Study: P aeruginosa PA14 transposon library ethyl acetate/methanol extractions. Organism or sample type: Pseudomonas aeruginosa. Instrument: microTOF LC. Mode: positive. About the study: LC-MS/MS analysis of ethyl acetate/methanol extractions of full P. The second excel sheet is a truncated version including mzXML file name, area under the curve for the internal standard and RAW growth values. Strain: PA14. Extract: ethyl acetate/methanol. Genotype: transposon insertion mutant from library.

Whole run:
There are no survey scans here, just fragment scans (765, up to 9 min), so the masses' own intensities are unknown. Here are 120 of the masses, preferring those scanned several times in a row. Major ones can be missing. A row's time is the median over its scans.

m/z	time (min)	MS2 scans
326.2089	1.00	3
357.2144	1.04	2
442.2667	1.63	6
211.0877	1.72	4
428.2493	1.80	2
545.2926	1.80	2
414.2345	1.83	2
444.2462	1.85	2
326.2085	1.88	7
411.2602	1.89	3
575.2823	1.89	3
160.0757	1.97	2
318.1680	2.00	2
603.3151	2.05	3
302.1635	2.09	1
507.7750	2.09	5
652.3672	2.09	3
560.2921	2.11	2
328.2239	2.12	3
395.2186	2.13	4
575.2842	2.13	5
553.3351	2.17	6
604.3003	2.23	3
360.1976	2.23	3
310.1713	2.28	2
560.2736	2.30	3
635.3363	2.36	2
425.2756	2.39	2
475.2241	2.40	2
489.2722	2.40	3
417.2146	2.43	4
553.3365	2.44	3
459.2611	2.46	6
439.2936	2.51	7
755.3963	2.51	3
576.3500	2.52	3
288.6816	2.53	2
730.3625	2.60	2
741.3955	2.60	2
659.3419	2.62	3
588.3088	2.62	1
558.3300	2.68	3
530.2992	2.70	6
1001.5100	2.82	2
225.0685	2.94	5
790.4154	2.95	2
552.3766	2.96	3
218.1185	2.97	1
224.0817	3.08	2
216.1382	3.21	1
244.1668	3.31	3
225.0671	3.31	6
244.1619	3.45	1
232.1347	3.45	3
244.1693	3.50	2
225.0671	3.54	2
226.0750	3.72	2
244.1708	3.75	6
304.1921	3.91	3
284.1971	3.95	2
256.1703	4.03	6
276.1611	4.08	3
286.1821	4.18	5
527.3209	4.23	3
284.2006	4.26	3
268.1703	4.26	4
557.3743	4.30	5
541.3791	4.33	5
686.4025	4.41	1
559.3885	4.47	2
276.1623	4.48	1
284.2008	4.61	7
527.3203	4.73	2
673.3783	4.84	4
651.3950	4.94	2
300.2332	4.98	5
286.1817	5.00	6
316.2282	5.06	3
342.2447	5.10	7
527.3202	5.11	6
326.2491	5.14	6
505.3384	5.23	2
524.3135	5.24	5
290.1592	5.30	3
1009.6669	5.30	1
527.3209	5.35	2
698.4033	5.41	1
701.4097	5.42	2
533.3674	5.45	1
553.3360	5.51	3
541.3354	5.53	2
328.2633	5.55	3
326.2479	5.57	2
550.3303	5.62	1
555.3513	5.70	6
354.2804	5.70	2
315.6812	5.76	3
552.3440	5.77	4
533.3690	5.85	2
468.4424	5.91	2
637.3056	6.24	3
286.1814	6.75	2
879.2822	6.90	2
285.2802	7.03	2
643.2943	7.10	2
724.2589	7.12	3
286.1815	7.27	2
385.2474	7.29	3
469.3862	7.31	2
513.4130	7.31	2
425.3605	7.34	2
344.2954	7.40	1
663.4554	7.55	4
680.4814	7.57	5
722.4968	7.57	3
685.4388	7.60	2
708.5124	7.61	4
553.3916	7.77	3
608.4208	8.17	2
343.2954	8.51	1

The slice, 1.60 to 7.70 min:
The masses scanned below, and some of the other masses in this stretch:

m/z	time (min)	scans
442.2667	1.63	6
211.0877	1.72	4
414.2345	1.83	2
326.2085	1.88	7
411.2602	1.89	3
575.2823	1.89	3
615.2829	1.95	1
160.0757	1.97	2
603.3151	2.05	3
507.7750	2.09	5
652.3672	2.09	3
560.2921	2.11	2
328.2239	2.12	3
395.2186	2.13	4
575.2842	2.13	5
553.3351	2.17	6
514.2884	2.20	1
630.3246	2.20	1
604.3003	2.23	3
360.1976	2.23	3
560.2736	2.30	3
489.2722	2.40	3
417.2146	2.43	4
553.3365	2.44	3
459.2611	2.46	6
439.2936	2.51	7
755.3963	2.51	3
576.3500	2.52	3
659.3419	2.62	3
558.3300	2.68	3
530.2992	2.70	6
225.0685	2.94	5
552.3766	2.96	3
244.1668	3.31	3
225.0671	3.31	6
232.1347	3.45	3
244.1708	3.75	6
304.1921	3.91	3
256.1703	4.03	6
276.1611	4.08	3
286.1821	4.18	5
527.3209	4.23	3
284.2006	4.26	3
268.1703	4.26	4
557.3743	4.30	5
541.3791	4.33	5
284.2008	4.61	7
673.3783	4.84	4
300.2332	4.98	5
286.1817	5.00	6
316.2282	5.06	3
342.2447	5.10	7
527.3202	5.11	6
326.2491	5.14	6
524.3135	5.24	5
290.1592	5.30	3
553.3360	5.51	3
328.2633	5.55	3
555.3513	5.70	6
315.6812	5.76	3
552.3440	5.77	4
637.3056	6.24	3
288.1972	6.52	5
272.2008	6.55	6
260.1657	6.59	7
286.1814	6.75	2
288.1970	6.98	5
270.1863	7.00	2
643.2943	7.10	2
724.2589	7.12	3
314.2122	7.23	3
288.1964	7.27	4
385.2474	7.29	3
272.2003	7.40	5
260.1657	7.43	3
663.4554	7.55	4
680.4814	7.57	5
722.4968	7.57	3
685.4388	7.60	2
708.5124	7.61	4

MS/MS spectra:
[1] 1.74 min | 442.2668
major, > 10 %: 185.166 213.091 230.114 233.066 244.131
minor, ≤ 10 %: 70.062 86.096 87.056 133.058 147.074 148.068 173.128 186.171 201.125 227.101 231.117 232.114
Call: Ion C20H36N5O6+, likely [M+H]+ of C20H35N5O6; structure open.
Peak assignments:
244.131 = C10H18N3O4+ loss of C10H18N2O2
233.066 = C10H9N4O3+
230.114 = C9H16N3O4+
213.091 = C14H13O2+
185.166 = C10H21N2O+
173.128 = C8H17N2O2+
86.096 = C5H12N+
Structure candidates for C20H35N5O6 [M+H]+, most likely first:
CCC(C)C(N)C(=O)NC(C(=O)N1CCCC1C(=O)NC(CC(N)=O)C(=O)O)C(C)C (in silico) 9%
CC(C)CC(N)C(=O)NC(C(=O)N1CCCC1C(=O)NC(CC(N)=O)C(=O)O)C(C)C (in silico) 6%
other 85%

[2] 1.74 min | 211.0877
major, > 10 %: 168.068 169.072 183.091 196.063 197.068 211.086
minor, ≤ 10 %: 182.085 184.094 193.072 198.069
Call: Pyocyanin, C[n+]1c2ccccc2nc2c([O-])cccc21; C13H10N2O, [M+H]+. No standard was run.
Peak assignments:
211.086 = C13H11N2O+ precursor
183.091 = C12H11N2+ loss of CO
Structure candidates for C13H10N2O [M+H]+, most likely first:
Pyocyanin, C[n+]1c2ccccc2nc2c([O-])cccc21 90%
other 10%

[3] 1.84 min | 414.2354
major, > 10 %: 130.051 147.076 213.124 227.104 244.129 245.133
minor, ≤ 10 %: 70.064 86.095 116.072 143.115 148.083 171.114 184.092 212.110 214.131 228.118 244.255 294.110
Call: Ion C18H32N5O6+, likely [M+H]+ of C18H31N5O6; structure open. Class: Polypeptides.
Peak assignments:
244.129 = C10H18N3O4+ loss of C8H14N2O2
213.124 = C10H17N2O3+
171.114 = C8H15N2O2+
147.076 = C5H11N2O3+
130.051 = C5H8NO3+
86.095 = C5H12N+
70.064 = C4H8N+
Structure candidates for C18H31N5O6 [M+H]+, most likely first:
CCC(C)C(NC(=O)CN)C(=O)N1CCCC1C(=O)NC(CCC(N)=O)C(=O)O (in silico) 11%
CC(C)CC(NC(=O)CN)C(=O)N1CCCC1C(=O)NC(CCC(N)=O)C(=O)O (in silico) 5%
other 84%

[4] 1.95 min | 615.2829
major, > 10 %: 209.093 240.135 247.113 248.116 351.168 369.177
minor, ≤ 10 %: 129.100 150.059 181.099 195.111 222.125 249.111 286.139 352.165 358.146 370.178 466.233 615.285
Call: Ion C26H43N6O9S+, likely [M+H]+ of C26H42N6O9S; structure open.
Peak assignments:
615.285 = C26H43N6O9S+ precursor
150.059 = C5H12NO2S+
Structure candidates for C26H42N6O9S [M+H]+, most likely first:
CSCCC(NC(=O)C1CCCN1C(=O)C(CCC(=O)O)NC(=O)C(CCCCN)NC(=O)C1CCC(=O)N1)C(=O)O (in silico) 22%
other 78%

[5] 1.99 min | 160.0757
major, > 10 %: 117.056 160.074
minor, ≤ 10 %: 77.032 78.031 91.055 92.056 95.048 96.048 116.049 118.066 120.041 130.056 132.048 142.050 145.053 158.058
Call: Ion C10H10NO+, likely [M+H]+ of C10H9NO; structure open. Class: Quinolines and derivatives.
Peak assignments:
160.074 = C10H10NO+ precursor
118.066 = C8H8N+ loss of C2H2O
116.049 = C8H6N+ loss of C2H4O
95.048 = C6H7O+ loss of C4H3N
91.055 = C7H7+ loss of C3H3NO
Structure candidates for C10H9NO [M+H]+, most likely first:
6-methoxyquinoline, COc1ccc2ncccc2c1 36%
Hydroxymethylquinoline, Cc1cc(O)c2ccccc2n1 6%
1-(7H-cyclopenta[c]pyridin-5-yl)ethanone, CC(=O)C1=CCc2cnccc21 5%
other 53%

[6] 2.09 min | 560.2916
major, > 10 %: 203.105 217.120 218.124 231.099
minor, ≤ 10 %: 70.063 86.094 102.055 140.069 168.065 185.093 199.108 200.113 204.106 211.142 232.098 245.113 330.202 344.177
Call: Ion C24H42N5O10+, likely [M+H]+ of C24H41N5O10; structure open.
Peak assignments:
245.113 = C10H17N2O5+
232.098 = C13H14NO3+
231.099 = C9H15N2O5+
217.120 = C9H17N2O4+
185.093 = C8H13N2O3+
168.065 = C8H10NO3+
70.063 = C4H8N+
Structure candidates for C24H41N5O10 [M+H]+, most likely first:
CCC(C)C(NC(=O)C(CCC(=O)O)NC(=O)C(N)C(C)O)C(=O)N1CCCC1C(=O)NC(C(=O)O)C(C)O (in silico) 12%
CC(C)CC(NC(=O)C(CCC(=O)O)NC(=O)C(N)C(C)O)C(=O)N1CCCC1C(=O)NC(C(=O)O)C(C)O (in silico) 7%
other 81%

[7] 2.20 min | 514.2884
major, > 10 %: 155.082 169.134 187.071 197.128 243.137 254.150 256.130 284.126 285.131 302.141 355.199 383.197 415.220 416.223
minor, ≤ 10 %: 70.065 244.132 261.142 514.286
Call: Ion C23H40N5O8+, likely [M+H]+ of C23H39N5O8; structure open.
Peak assignments:
514.286 = C23H40N5O8+ precursor
415.220 = C18H31N4O7+ loss of C5H9NO
284.126 = C12H18N3O5+
261.142 = C11H21N2O5+
256.130 = C11H18N3O4+
254.150 = C12H20N3O3+
244.132 = C15H18NO2+
243.137 = C16H19O2+
197.128 = C10H17N2O2+
187.071 = C7H11N2O4+
169.134 = C9H17N2O+
155.082 = C7H11N2O2+
70.065 = C4H8N+

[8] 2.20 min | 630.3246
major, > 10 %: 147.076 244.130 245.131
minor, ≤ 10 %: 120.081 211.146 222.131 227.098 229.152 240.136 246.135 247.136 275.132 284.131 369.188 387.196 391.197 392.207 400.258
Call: Ion C30H44N7O8+, likely [M+H]+ of C30H43N7O8; structure open. Class: Polypeptides.
Peak assignments:
227.098 = C5H15N4O6+
147.076 = C5H11N2O3+
Structure candidates for C30H43N7O8 [M+H]+, most likely first:
NCCCCC(NC(=O)C1CCC(=O)N1)C(=O)NC(Cc1ccccc1)C(=O)N1CCCC1C(=O)NC(CCC(N)=O)C(=O)O (in silico) 23%
other 77%

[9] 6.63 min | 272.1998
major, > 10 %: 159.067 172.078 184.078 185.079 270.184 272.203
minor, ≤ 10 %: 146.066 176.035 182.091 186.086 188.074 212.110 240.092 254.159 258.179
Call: Ion formula probably C18H26NO+. A better scan would help confirm this.

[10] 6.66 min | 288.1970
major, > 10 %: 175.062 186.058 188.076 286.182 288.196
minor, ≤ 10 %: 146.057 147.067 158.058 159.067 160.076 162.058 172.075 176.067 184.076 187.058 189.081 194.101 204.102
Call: Ion formula C18H26NO2+; adduct and structure open.

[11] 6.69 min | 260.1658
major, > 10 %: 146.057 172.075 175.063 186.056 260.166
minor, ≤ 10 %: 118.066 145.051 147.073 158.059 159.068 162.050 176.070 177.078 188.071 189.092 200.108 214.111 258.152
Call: Ion C16H22NO2+, likely [M+H]+ of C16H21NO2; structure open. A better scan would help confirm this.
Peak assignments:
260.166 = C16H22NO2+ precursor
200.108 = C13H14NO+ loss of C3H8O
189.092 = C12H13O2+ loss of C4H9N
188.071 = C11H10NO2+ loss of C5H12
176.070 = C10H10NO2+ loss of C6H12
172.075 = C11H10NO+ loss of C5H12O
158.059 = C10H8NO+ loss of C6H14O
118.066 = C8H8N+ loss of C8H14O2
Structure candidates for C16H21NO2 [M+H]+, most likely first:
2-heptyl-3-hydroxy-4(1H)-Quinolone, CCCCCCCc1nc2ccccc2c(O)c1O 26%
other 74%

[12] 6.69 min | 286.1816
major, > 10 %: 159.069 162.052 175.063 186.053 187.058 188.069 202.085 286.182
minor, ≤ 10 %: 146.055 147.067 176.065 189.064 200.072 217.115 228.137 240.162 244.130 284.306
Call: Reads as calcium adduct ion (CaC15H29NNa+).

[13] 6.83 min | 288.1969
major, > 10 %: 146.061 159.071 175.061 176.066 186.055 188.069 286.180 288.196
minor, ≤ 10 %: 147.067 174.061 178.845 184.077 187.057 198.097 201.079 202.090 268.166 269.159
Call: Ion formula C18H26NO2+; adduct and structure open.

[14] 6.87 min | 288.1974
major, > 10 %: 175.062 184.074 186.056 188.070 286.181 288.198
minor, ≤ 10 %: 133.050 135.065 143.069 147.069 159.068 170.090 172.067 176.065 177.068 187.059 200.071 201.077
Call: Reads as calcium adduct ion (CaC17H30N+).

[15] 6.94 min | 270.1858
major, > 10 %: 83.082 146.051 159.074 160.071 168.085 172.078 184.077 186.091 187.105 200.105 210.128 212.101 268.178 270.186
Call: Ion formula probably C18H24NO+.

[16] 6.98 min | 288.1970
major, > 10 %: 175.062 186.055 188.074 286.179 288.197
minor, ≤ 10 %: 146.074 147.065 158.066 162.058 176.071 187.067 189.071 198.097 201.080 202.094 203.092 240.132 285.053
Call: Ion formula probably C18H26NO2+. A better scan would help confirm this.

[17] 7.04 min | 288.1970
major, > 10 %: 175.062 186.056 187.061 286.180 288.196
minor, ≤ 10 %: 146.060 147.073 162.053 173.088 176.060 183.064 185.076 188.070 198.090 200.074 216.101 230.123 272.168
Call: Reads as calcium adduct ion (CaC17H30N+).

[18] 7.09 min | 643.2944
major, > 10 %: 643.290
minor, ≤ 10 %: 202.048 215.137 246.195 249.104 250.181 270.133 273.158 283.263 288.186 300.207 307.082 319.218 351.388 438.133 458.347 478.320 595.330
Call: Ion formula probably C33H50NaO7P2+. Another ion of the same compound would help confirm this.
Peak assignments:
643.290 = C33H50NaO7P2+ precursor
283.263 = C18H35O2+

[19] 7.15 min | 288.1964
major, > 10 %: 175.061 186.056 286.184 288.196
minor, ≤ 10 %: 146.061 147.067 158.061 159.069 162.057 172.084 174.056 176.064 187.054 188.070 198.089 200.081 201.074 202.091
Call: Ion formula C18H26NO2+; adduct and structure open.

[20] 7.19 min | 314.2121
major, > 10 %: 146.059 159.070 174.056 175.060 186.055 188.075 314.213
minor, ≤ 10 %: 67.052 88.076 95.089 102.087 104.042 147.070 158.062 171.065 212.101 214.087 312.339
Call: Ion C20H28NO2+, likely [M+H]+ of C20H27NO2; structure open.

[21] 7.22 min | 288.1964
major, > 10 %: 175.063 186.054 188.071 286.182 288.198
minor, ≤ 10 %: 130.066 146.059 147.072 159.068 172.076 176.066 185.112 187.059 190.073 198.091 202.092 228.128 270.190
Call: Ion formula C18H26NO2+; adduct and structure open.

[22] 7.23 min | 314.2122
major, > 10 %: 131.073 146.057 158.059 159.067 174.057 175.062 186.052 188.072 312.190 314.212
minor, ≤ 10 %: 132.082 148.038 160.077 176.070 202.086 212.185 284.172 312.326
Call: Ion C20H28NO2+, likely [M+H]+ of C20H27NO2; structure open. Class: Quinolines and derivatives.
Peak assignments:
314.212 = C20H28NO2+ precursor
202.086 = C12H12NO2+ loss of C8H16
188.072 = C11H10NO2+ loss of C9H18
176.070 = C10H10NO2+ loss of C10H18
160.077 = C10H10NO+ loss of C10H18O
158.059 = C10H8NO+ loss of C10H20O
148.038 = C8H6NO2+ loss of C12H22
132.082 = C9H10N+ loss of C11H18O2
Structure candidates for C20H27NO2 [M+H]+, most likely first:
1-hydroxy-2-[(Z)-undec-4-enyl]quinolin-4-one, CCCCCCC=CCCCc1cc(=O)c2ccccc2n1O 34%
1-methoxy-3-methyl-2-[(E)-non-2-enyl]quinolin-4-one, CCCCCCC=CCc1c(C)c(=O)c2ccccc2n1OC 22%
other 44%

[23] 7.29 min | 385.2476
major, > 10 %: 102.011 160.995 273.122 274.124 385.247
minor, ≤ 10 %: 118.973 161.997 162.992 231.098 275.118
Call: Ion C19H37N4S2+, likely [M+H]+ of C19H36N4S2; structure open.
Peak assignments:
385.247 = C19H37N4S2+ precursor
273.122 = C11H21N4S2+ loss of C8H16
118.973 = C2H3N2S2+
Structure candidates for C19H36N4S2 [M+H]+, most likely first:
4,6-bis(octylsulfanyl)-1,3,5-triazin-2-amine, CCCCCCCCSc1nc(N)nc(SCCCCCCCC)n1 23%
6-(dioctylamino)-1H-1,3,5-triazine-2,4-dithione, CCCCCCCCN(CCCCCCCC)c1nc(=S)[nH]c(=S)[nH]1 9%
CCCCC(CC)CSc1nc(N)nc(SCC(CC)CCCC)n1 (in silico) 7%
6-[bis(2-ethylhexyl)amino]-1H-1,3,5-triazine-2,4-dithione, CCCCC(CC)CN(CC(CC)CCCC)c1nc(=S)[nH]c(=S)[nH]1 3%
other 58%

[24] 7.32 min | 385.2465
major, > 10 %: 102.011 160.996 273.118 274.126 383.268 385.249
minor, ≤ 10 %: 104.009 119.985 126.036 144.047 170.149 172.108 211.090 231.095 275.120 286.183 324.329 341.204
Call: Ion C19H37N4S2+, likely [M+H]+ of C19H36N4S2; structure open.
Peak assignments:
385.249 = C19H37N4S2+ precursor
341.204 = C18H33N2S2+ loss of CH4N2
273.118 = C11H21N4S2+ loss of C8H16
126.036 = C6H8NS+
Structure candidates for C19H36N4S2 [M+H]+, most likely first:
4,6-bis(octylsulfanyl)-1,3,5-triazin-2-amine, CCCCCCCCSc1nc(N)nc(SCCCCCCCC)n1 23%
6-(dioctylamino)-1H-1,3,5-triazine-2,4-dithione, CCCCCCCCN(CCCCCCCC)c1nc(=S)[nH]c(=S)[nH]1 9%
CCCCC(CC)CSc1nc(N)nc(SCC(CC)CCCC)n1 (in silico) 7%
6-[bis(2-ethylhexyl)amino]-1H-1,3,5-triazine-2,4-dithione, CCCCC(CC)CN(CC(CC)CCCC)c1nc(=S)[nH]c(=S)[nH]1 3%
other 58%

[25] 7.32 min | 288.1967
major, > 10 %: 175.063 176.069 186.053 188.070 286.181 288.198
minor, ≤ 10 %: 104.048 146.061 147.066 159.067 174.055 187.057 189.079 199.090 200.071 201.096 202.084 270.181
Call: Ion formula C18H26NO2+; adduct and structure open.

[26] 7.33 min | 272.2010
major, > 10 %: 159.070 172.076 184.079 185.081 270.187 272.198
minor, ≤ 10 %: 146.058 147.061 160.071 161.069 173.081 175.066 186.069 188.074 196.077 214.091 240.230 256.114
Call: Ion formula probably C18H26NO+. A better scan would help confirm this.

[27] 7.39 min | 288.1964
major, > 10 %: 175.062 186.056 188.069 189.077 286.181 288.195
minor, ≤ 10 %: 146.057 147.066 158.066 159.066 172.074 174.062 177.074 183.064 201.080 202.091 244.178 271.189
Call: Ion formula C18H26NO2+; adduct and structure open.

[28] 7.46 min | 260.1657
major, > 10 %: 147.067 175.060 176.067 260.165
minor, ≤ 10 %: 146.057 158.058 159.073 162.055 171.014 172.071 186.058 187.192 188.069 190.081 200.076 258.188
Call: Ion formula probably C16H22NO2+.

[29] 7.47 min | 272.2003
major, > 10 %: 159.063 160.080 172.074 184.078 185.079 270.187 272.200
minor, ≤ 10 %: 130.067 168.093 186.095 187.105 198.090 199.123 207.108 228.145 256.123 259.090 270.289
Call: Ion formula probably C18H26NO+. A better scan would help confirm this.

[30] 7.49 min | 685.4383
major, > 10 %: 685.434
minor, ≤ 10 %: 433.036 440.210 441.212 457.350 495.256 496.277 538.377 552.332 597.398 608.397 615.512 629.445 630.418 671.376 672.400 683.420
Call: Ion C42H63NaO4P+, likely [M+Na]+ of C42H63O4P; structure open. Another ion of the same compound would help confirm this.
Peak assignments:
685.434 = C42H63NaO4P+ precursor
457.350 = C33H45O+
441.212 = C24H35NaO4P+

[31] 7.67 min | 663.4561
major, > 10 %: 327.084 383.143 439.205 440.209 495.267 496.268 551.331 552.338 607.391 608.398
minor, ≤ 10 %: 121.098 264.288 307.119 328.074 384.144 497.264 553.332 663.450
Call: Elutes with scan 30, and together they fit one molecule, C42H63O4P, as [M+Na]+ there and [M+H]+ here. [M+H]+ of C42H63O4P, probably Tris(2,4-di-tert-butylphenyl)phosphate, CC(C)(C)c1ccc(OP(=O)(Oc2ccc(C(C)(C)C)cc2C(C)(C)C)Oc2ccc(C(C)(C)C)cc2C(C)(C)C)c(C(C)(C)C)c1. Class: Organic phosphoric acids and derivatives.
Peak assignments:
663.450 = C42H64O4P+ precursor
607.391 = C38H56O4P+ loss of C4H8
551.331 = C34H48O4P+ loss of C8H16
495.267 = C30H40O4P+ loss of C12H24
439.205 = C26H32O4P+
383.143 = C22H24O4P+
Structure candidates for C42H63O4P [M+H]+, most likely first:
Tris(2,4-di-tert-butylphenyl)phosphate, CC(C)(C)c1ccc(OP(=O)(Oc2ccc(C(C)(C)C)cc2C(C)(C)C)Oc2ccc(C(C)(C)C)cc2C(C)(C)C)c(C(C)(C)C)c1 84%
other 16%

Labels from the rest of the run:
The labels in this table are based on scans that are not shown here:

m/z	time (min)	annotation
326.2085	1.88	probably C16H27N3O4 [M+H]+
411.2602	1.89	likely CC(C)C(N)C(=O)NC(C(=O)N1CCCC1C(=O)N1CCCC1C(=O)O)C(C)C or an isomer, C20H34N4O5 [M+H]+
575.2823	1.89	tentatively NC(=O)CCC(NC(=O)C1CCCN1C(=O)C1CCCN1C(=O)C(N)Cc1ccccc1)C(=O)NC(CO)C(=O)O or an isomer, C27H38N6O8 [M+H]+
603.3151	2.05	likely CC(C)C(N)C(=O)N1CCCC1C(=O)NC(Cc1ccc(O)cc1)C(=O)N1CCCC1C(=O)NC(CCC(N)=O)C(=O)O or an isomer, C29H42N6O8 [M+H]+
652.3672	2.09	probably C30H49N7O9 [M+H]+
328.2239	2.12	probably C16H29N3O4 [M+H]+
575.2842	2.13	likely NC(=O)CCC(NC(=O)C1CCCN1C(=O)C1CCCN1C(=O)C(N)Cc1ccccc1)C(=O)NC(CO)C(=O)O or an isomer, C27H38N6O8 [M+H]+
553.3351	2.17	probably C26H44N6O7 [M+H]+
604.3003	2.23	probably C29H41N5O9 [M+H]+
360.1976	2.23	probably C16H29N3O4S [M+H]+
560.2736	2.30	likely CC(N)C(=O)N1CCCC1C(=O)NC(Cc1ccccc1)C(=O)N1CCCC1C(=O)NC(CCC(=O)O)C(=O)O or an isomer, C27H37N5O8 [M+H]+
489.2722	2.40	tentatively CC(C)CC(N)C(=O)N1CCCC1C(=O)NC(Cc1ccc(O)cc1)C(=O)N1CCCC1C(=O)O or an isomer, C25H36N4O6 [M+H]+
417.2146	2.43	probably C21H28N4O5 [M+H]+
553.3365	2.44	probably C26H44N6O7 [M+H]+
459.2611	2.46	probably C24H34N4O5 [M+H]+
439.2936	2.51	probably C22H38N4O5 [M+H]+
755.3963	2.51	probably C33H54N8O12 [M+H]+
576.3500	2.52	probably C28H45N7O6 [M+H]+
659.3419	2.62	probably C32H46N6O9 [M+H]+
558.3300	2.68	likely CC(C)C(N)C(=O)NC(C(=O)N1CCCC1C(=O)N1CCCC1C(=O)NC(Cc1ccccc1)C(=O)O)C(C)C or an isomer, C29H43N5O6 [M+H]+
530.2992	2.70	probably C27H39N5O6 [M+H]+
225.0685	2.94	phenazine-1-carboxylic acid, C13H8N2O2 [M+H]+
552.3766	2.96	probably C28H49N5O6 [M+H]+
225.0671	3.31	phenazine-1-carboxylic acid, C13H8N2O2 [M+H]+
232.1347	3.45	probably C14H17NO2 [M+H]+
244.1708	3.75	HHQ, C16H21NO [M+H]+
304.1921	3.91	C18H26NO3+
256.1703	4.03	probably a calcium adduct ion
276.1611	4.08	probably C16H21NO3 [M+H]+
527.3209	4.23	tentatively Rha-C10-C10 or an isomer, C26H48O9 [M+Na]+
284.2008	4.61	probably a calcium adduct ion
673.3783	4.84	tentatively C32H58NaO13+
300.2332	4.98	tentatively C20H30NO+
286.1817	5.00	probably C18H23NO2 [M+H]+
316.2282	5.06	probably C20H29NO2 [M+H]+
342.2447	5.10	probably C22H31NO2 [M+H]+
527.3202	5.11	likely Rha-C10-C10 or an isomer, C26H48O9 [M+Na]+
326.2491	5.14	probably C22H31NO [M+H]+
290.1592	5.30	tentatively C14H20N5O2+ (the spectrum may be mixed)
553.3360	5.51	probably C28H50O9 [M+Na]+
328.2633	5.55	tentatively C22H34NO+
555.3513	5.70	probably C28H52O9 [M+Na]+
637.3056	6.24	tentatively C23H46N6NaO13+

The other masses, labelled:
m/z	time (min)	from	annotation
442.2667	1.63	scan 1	probably C20H35N5O6 [M+H]+
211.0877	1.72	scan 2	Pyocyanin, C13H10N2O [M+H]+
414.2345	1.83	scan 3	probably C18H31N5O6 [M+H]+
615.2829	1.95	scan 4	probably C26H42N6O9S [M+H]+
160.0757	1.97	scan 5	probably C10H9NO [M+H]+
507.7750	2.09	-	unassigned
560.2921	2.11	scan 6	probably C24H41N5O10 [M+H]+
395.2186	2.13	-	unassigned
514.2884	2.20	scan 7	probably C23H39N5O8 [M+H]+
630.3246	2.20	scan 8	probably C30H43N7O8 [M+H]+
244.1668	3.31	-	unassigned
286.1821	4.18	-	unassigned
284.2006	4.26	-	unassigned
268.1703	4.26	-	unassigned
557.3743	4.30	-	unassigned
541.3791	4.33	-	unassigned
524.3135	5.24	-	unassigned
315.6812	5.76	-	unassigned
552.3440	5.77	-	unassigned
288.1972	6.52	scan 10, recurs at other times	probably C18H26NO2+ (perhaps background, or a peak's tail)
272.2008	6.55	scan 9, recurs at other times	tentatively C18H26NO+ (perhaps background, or a peak's tail)
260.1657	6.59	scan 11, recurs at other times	probably C16H21NO2 [M+H]+ (perhaps background, or a peak's tail)
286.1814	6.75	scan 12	probably a calcium adduct ion
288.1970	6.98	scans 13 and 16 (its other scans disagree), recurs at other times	probably C18H26NO2+ (perhaps background, or a peak's tail)
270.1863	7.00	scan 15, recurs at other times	tentatively C18H24NO+ (perhaps background, or a peak's tail)
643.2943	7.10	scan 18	tentatively C33H50NaO7P2+
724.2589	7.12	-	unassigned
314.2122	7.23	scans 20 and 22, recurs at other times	probably C20H27NO2 [M+H]+ (perhaps background, or a peak's tail)
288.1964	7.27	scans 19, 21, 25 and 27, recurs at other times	probably C18H26NO2+ (perhaps background, or a peak's tail)
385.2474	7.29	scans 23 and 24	probably C19H36N4S2 [M+H]+
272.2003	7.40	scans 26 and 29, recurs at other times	tentatively C18H26NO+ (perhaps background, or a peak's tail)
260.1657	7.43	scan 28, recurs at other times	tentatively C16H22NO2+ (perhaps background, or a peak's tail)
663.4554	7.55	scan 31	likely Tris(2,4-di-tert-butylphenyl)phosphate, C42H63O4P [M+H]+, usually a lab contaminant
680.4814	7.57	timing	probably [M+NH4]+ of the molecule that gives 663.4554 (likely Tris(2,4-di-tert-butylphenyl)phosphate), usually a lab contaminant
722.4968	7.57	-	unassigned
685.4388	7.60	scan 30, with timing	probably [M+Na]+ of the molecule that gives 663.4554 (likely Tris(2,4-di-tert-butylphenyl)phosphate), usually a lab contaminant
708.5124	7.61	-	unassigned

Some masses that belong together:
- At 7.55 min, 3 masses probably come from one molecule, likely Tris(2,4-di-tert-butylphenyl)phosphate (C42H63O4P), usually a lab contaminant: 663.4554 [M+H]+, 685.4388 [M+Na]+ and 680.4814 [M+NH4]+.